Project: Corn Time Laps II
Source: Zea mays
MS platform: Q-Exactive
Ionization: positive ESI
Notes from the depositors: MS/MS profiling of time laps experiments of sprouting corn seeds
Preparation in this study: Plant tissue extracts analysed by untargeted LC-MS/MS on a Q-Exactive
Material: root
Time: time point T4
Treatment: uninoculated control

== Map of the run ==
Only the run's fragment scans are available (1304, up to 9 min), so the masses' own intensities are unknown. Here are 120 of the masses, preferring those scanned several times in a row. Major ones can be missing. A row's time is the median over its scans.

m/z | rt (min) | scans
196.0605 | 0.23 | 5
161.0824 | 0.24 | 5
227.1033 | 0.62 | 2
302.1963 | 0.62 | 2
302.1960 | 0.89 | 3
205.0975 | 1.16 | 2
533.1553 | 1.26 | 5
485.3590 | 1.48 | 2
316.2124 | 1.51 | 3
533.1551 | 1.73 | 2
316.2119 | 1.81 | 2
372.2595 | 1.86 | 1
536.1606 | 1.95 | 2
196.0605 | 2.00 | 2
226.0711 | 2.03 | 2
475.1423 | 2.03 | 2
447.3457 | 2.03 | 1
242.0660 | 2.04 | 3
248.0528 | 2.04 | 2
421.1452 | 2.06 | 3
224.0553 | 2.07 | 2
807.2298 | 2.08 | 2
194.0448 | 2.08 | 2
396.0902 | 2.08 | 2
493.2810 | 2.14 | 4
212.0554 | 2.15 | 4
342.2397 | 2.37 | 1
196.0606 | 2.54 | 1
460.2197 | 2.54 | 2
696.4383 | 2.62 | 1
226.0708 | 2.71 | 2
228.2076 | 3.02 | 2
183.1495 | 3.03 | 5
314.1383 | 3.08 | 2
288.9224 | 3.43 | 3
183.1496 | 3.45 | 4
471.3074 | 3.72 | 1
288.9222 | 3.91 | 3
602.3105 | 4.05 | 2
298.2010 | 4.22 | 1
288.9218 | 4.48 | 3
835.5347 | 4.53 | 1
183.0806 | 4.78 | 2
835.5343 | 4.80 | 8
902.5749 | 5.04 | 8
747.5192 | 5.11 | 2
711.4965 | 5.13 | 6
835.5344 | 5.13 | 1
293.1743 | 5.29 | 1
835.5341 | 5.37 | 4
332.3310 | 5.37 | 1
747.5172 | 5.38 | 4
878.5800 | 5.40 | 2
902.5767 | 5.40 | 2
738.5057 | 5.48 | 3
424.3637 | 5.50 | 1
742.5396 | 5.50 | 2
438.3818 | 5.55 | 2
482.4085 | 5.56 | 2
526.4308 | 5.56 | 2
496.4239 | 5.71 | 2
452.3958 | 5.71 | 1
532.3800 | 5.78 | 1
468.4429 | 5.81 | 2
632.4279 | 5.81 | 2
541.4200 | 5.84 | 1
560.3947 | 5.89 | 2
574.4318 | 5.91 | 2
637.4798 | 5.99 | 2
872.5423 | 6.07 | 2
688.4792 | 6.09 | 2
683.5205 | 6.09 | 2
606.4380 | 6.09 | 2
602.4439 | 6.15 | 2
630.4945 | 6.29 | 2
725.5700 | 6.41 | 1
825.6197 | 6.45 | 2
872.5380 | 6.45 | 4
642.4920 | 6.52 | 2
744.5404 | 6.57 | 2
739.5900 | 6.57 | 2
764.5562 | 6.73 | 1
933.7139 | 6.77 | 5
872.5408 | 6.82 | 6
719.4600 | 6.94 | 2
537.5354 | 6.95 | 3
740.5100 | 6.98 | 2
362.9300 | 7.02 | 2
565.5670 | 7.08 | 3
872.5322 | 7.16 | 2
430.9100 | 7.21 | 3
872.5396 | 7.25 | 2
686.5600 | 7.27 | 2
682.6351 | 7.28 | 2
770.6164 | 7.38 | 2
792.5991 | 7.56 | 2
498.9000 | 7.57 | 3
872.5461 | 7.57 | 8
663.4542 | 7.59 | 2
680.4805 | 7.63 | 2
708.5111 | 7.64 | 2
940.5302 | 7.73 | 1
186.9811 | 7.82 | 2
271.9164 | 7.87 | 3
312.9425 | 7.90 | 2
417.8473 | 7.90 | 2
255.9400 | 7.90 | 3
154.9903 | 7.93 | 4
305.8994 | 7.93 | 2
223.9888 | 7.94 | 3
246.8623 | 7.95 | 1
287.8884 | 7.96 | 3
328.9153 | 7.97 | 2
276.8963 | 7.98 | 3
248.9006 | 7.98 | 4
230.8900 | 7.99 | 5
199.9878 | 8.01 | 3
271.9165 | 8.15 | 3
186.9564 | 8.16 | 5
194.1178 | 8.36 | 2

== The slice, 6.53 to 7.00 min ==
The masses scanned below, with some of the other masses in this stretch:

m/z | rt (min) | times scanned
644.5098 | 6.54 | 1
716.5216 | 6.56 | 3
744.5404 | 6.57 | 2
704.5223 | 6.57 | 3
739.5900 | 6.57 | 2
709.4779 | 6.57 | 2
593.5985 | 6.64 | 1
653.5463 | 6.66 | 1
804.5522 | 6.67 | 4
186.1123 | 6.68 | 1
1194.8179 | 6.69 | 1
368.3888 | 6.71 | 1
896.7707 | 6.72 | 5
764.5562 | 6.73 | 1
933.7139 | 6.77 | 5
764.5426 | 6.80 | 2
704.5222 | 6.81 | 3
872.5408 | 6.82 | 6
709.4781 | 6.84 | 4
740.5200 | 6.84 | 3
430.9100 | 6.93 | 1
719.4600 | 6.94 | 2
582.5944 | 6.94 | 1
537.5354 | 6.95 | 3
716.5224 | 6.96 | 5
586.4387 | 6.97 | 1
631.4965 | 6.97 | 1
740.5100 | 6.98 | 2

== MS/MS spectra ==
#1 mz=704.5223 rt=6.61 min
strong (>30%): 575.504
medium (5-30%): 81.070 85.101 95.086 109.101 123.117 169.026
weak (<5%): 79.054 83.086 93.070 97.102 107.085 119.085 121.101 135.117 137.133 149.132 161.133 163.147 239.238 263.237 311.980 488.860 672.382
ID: Ion formula C38H75NO8P+; adduct and structure open. (p = 1.00). Likely class: Glycerophospholipids.
Peak formulas, by exact mass: 81.070 C6H9+; 83.086 C6H11+; 85.101 C6H13+; 95.086 C7H11+; 109.101 C8H13+; 123.117 C9H15+; 169.026 C4H10O5P+; 575.504 C37H67O4+

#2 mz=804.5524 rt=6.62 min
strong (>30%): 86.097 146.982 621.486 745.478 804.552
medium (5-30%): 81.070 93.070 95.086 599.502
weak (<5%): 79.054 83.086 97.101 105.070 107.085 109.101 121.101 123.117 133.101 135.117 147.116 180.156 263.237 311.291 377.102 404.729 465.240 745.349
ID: Ion formula C44H80NNaO8P+; adduct and structure open. (p = 1.00). Likely class: Glycerophospholipids.
Peak formulas, by exact mass: 81.070 C6H9+; 86.097 C5H12N+; 93.070 C7H9+; 95.086 C7H11+; 109.101 C8H13+; 146.982 C2H5NaO4P+; 745.478 C41H71NaO8P+; 804.552 precursor

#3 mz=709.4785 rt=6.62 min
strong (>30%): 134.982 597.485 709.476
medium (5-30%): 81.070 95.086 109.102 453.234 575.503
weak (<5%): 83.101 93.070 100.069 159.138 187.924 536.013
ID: Ion C38H71NaO8P+, likely [M+Na]+ of C38H71O8P; structure open. (p = 0.98). Likely class: Glycerophospholipids.
Peak formulas, by exact mass: 81.070 C6H9+; 93.070 C7H9+; 95.086 C7H11+; 109.102 C8H13+; 134.982 CH5NaO4P+; 709.476 precursor

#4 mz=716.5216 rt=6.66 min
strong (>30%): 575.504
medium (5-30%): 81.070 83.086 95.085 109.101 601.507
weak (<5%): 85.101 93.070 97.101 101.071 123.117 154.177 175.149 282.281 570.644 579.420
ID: Fragments are those of a phosphatidylethanolamine. Mass fits PE 34:2, C39H74NO8P, as [M+H]+.
Peak formulas, by exact mass: 81.070 C6H9+; 83.086 C6H11+; 95.085 C7H11+; 97.101 C7H13+; 109.101 C8H13+; 575.504 C37H67O4+

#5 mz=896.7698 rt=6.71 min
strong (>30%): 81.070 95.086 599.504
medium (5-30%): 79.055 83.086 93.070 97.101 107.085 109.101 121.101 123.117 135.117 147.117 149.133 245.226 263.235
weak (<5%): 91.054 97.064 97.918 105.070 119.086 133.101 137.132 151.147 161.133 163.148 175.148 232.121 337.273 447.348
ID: Lipid: TG 54:6 (C57H98O6, [M+NH4]+).
Peak formulas, by exact mass: 79.055 C6H7+; 81.070 C6H9+; 83.086 C6H11+; 93.070 C7H9+; 95.086 C7H11+; 97.101 C7H13+; 107.085 C8H11+; 109.101 C8H13+; 121.101 C9H13+; 123.117 C9H15+; 135.117 C10H15+; 147.117 C11H15+; 149.133 C11H17+; 245.226 C18H29+; 599.504 C39H67O4+

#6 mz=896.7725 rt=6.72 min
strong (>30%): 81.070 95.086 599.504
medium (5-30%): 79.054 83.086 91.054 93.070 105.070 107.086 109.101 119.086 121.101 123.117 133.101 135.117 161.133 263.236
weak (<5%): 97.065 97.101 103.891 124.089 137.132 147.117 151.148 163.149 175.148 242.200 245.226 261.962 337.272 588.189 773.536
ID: triacylglycerol; TG 54:6; C57H98O6; [M+NH4]+.
Peak formulas, by exact mass: 79.054 C6H7+; 81.070 C6H9+; 83.086 C6H11+; 91.054 C7H7+; 93.070 C7H9+; 95.086 C7H11+; 105.070 C8H9+; 107.086 C8H11+; 109.101 C8H13+; 119.086 C9H11+; 121.101 C9H13+; 123.117 C9H15+; 133.101 C10H13+; 135.117 C10H15+; 161.133 C12H17+; 263.236 C18H31O+; 599.504 C39H67O4+

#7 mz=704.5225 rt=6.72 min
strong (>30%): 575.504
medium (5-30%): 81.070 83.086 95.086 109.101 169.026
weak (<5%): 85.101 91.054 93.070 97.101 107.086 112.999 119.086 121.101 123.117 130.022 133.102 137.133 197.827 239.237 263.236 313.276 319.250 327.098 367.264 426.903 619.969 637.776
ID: Ion formula C38H75NO8P+; adduct and structure open. (p = 1.00). Likely class: Glycerophospholipids.
Peak formulas, by exact mass: 81.070 C6H9+; 83.086 C6H11+; 95.086 C7H11+; 109.101 C8H13+; 123.117 C9H15+; 169.026 C4H10O5P+; 575.504 C37H67O4+

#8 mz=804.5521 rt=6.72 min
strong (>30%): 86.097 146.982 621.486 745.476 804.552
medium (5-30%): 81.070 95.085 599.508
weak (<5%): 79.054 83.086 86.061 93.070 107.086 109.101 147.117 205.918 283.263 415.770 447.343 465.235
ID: Ion formula C44H80NNaO8P+; adduct and structure open. (p = 1.00). Likely class: Glycerophospholipids.
Peak formulas, by exact mass: 81.070 C6H9+; 86.097 C5H12N+; 95.085 C7H11+; 146.982 C2H5NaO4P+; 599.508 C42H65NO+•; 745.476 C41H71NaO8P+; 804.552 precursor

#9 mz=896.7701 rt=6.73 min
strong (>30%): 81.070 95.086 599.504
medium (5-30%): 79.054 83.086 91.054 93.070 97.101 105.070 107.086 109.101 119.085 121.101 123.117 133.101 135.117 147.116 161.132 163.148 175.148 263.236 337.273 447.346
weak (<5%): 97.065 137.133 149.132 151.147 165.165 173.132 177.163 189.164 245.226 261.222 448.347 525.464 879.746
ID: triacylglycerol; TG 54:6; C57H98O6; [M+NH4]+. Only the total of carbons and double bonds is known.
Peak formulas, by exact mass: 79.054 C6H7+; 81.070 C6H9+; 83.086 C6H11+; 91.054 C7H7+; 93.070 C7H9+; 95.086 C7H11+; 97.101 C7H13+; 105.070 C8H9+; 107.086 C8H11+; 109.101 C8H13+; 119.085 C9H11+; 121.101 C9H13+; 123.117 C9H15+; 133.101 C10H13+; 135.117 C10H15+; 137.133 C10H17+; 147.116 C11H15+; 149.132 C11H17+; 161.132 C12H17+; 163.148 C12H19+; 175.148 C13H19+; 245.226 C18H29+; 337.273 C21H37O3+; 447.346 C28H47O4+; 599.504 C39H67O4+

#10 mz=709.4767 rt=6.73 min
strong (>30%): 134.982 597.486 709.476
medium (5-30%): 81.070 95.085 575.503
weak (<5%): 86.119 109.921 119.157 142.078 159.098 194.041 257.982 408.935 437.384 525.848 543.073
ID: Ion C38H71NaO8P+, likely [M+Na]+ of C38H71O8P; structure open. (p = 0.96). Likely class: Glycerophospholipids.
Peak formulas, by exact mass: 81.070 C6H9+; 95.085 C7H11+; 134.982 CH5NaO4P+; 709.476 precursor

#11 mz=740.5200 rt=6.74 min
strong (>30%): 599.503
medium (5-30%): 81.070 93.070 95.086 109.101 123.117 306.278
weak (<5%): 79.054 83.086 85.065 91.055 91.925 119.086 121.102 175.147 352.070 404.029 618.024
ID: Level 3: PE 36:4 | C41H74NO8P | [M+H]+. Only the total of carbons and double bonds is known.
Peak formulas, by exact mass: 79.054 C6H7+; 81.070 C6H9+; 93.070 C7H9+; 95.086 C7H11+; 109.101 C8H13+; 123.117 C9H15+; 599.503 C39H67O4+

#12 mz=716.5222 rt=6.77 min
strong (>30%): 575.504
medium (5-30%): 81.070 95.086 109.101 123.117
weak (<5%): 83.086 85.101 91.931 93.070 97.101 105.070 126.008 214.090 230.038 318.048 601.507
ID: phosphatidylethanolamine; PE 34:2; C39H74NO8P; [M+H]+.
Peak formulas, by exact mass: 81.070 C6H9+; 83.086 C6H11+; 85.101 C6H13+; 95.086 C7H11+; 109.101 C8H13+; 123.117 C9H15+; 575.504 C37H67O4+

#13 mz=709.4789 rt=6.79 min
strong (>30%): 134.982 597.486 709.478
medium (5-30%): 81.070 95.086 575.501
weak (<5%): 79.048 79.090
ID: Ion C38H71NaO8P+, likely [M+Na]+ of C38H71O8P; structure open. (p = 0.98). Likely class: Glycerophospholipids.
Peak formulas, by exact mass: 81.070 C6H9+; 95.086 C7H11+; 134.982 CH5NaO4P+; 709.478 precursor

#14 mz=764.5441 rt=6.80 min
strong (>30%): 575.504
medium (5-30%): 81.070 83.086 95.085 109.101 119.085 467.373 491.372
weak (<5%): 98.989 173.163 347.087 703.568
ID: [M+NH4]+ of PG 34:2, C40H75O10P (rule-based lipid annotation).
Peak formulas, by exact mass: 81.070 C6H9+; 83.086 C6H11+; 95.085 C7H11+; 109.101 C8H13+; 119.085 C9H11+; 467.373 C28H51O5+; 575.504 C37H67O4+

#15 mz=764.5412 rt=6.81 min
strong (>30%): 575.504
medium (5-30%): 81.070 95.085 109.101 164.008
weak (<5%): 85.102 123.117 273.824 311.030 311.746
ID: phosphatidylglycerol (or its isomer BMP); PG 34:2; C40H75O10P; [M+NH4]+.
Peak formulas, by exact mass: 81.070 C6H9+; 95.085 C7H11+; 109.101 C8H13+; 123.117 C9H15+; 575.504 C37H67O4+

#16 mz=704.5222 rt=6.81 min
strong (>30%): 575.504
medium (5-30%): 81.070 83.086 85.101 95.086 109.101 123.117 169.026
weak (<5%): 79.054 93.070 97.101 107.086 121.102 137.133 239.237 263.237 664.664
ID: Ion formula C38H75NO8P+; adduct and structure open. (p = 1.00). Likely class: Glycerophospholipids.
Peak formulas, by exact mass: 81.070 C6H9+; 83.086 C6H11+; 85.101 C6H13+; 95.086 C7H11+; 109.101 C8H13+; 123.117 C9H15+; 169.026 C4H10O5P+; 575.504 C37H67O4+

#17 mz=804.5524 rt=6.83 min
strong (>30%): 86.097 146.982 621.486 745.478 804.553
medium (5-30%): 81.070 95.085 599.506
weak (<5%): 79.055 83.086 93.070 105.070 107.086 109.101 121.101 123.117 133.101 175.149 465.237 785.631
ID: Ion formula C44H80NNaO8P+; adduct and structure open. (p = 1.00). Likely class: Glycerophospholipids.
Peak formulas, by exact mass: 81.070 C6H9+; 86.097 C5H12N+; 95.085 C7H11+; 123.117 C9H15+; 146.982 C2H5NaO4P+; 465.237 C23H39NaO6P+; 599.506 C39H67O4+; 745.478 C41H71NaO8P+; 804.553 precursor

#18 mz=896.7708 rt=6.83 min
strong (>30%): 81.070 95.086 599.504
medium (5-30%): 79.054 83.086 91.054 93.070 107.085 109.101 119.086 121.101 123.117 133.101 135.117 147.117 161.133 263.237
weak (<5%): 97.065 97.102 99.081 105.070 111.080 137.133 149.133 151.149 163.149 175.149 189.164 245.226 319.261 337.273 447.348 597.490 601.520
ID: triacylglycerol; TG 54:6; C57H98O6; [M+NH4]+.
Peak formulas, by exact mass: 79.054 C6H7+; 81.070 C6H9+; 83.086 C6H11+; 91.054 C7H7+; 93.070 C7H9+; 95.086 C7H11+; 105.070 C8H9+; 107.085 C8H11+; 109.101 C8H13+; 119.086 C9H11+; 121.101 C9H13+; 123.117 C9H15+; 133.101 C10H13+; 135.117 C10H15+; 147.117 C11H15+; 149.133 C11H17+; 161.133 C12H17+; 263.237 C18H31O+; 337.273 C21H37O3+; 447.348 C28H47O4+; 599.504 C39H67O4+

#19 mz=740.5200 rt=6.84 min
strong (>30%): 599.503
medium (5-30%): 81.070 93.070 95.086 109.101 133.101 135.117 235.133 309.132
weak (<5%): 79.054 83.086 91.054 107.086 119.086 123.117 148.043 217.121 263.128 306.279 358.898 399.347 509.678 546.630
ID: Level 3: PE 36:4 | C41H74NO8P | [M+H]+.
Peak formulas, by exact mass: 81.070 C6H9+; 91.054 C7H7+; 93.070 C7H9+; 95.086 C7H11+; 109.101 C8H13+; 123.117 C9H15+; 133.101 C10H13+; 135.117 C10H15+; 235.133 C14H19O3+; 599.503 C39H67O4+

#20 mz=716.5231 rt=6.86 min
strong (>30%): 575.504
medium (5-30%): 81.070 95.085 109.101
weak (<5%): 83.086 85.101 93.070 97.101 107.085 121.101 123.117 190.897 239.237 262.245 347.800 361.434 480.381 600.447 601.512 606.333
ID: Fragments are those of a phosphatidylethanolamine. Mass fits PE 34:2, C39H74NO8P, as [M+H]+. Sum composition; the individual chains are not resolved.
Peak formulas, by exact mass: 81.070 C6H9+; 93.070 C7H9+; 95.085 C7H11+; 109.101 C8H13+; 121.101 C9H13+; 123.117 C9H15+; 575.504 C37H67O4+

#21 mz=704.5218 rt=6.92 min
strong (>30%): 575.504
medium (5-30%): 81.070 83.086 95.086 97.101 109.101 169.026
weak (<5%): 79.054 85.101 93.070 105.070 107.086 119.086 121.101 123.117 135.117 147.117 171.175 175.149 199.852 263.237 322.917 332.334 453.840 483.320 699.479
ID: Ion formula C38H75NO8P+; adduct and structure open. (p = 1.00). Likely class: Glycerophospholipids.
Peak formulas, by exact mass: 81.070 C6H9+; 83.086 C6H11+; 85.101 C6H13+; 95.086 C7H11+; 97.101 C7H13+; 109.101 C8H13+; 169.026 C4H10O5P+; 575.504 C37H67O4+

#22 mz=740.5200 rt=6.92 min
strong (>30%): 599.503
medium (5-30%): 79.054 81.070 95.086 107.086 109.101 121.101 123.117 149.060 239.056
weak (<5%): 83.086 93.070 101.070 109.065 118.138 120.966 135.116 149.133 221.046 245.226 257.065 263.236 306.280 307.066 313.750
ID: [M+H]+ of PE 36:4, C41H74NO8P (rule-based lipid annotation).
Peak formulas, by exact mass: 79.054 C6H7+; 81.070 C6H9+; 95.086 C7H11+; 107.086 C8H11+; 109.101 C8H13+; 121.101 C9H13+; 123.117 C9H15+; 149.060 C9H9O2+; 306.280 C20H36NO+; 599.503 C39H67O4+

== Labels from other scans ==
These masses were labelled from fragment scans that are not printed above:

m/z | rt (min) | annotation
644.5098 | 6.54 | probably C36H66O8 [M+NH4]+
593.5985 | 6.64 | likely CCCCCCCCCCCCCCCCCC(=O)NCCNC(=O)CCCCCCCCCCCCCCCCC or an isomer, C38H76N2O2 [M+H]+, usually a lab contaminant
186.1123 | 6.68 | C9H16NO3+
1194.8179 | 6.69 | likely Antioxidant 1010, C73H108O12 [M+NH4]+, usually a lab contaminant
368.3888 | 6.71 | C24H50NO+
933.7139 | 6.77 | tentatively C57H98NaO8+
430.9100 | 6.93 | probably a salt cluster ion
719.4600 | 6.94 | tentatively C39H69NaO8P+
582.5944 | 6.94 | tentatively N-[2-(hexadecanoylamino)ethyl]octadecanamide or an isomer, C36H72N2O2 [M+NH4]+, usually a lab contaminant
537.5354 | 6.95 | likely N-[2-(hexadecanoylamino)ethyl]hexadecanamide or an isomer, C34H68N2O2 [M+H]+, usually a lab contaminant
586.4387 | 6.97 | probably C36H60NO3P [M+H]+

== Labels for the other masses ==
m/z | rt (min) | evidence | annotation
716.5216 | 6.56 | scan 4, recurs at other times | PE 34:2, C39H74NO8P [M+H]+ (perhaps background, or a peak's tail)
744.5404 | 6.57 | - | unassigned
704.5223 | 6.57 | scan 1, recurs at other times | C38H75NO8P+ (perhaps background, or a peak's tail)
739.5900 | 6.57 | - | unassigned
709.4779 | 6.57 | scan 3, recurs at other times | probably C38H71O8P [M+Na]+ (perhaps background, or a peak's tail)
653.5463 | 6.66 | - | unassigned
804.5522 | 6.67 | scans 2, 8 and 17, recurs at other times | C44H80NNaO8P+ (perhaps background, or a peak's tail)
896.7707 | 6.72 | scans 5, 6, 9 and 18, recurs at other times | TG 54:6, C57H98O6 [M+NH4]+ (perhaps background, or a peak's tail)
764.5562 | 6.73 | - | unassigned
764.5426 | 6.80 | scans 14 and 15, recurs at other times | PG 34:2 or its isomer BMP, C40H75O10P [M+NH4]+ (perhaps background, or a peak's tail)
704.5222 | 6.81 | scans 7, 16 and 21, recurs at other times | C38H75NO8P+ (perhaps background, or a peak's tail)
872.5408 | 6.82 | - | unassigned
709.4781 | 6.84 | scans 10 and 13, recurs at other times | probably C38H71O8P [M+Na]+ (perhaps background, or a peak's tail)
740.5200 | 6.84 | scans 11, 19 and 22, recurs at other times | PE 36:4, C41H74NO8P [M+H]+ (perhaps background, or a peak's tail)
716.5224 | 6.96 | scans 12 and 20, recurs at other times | PE 34:2, C39H74NO8P [M+H]+ (perhaps background, or a peak's tail)
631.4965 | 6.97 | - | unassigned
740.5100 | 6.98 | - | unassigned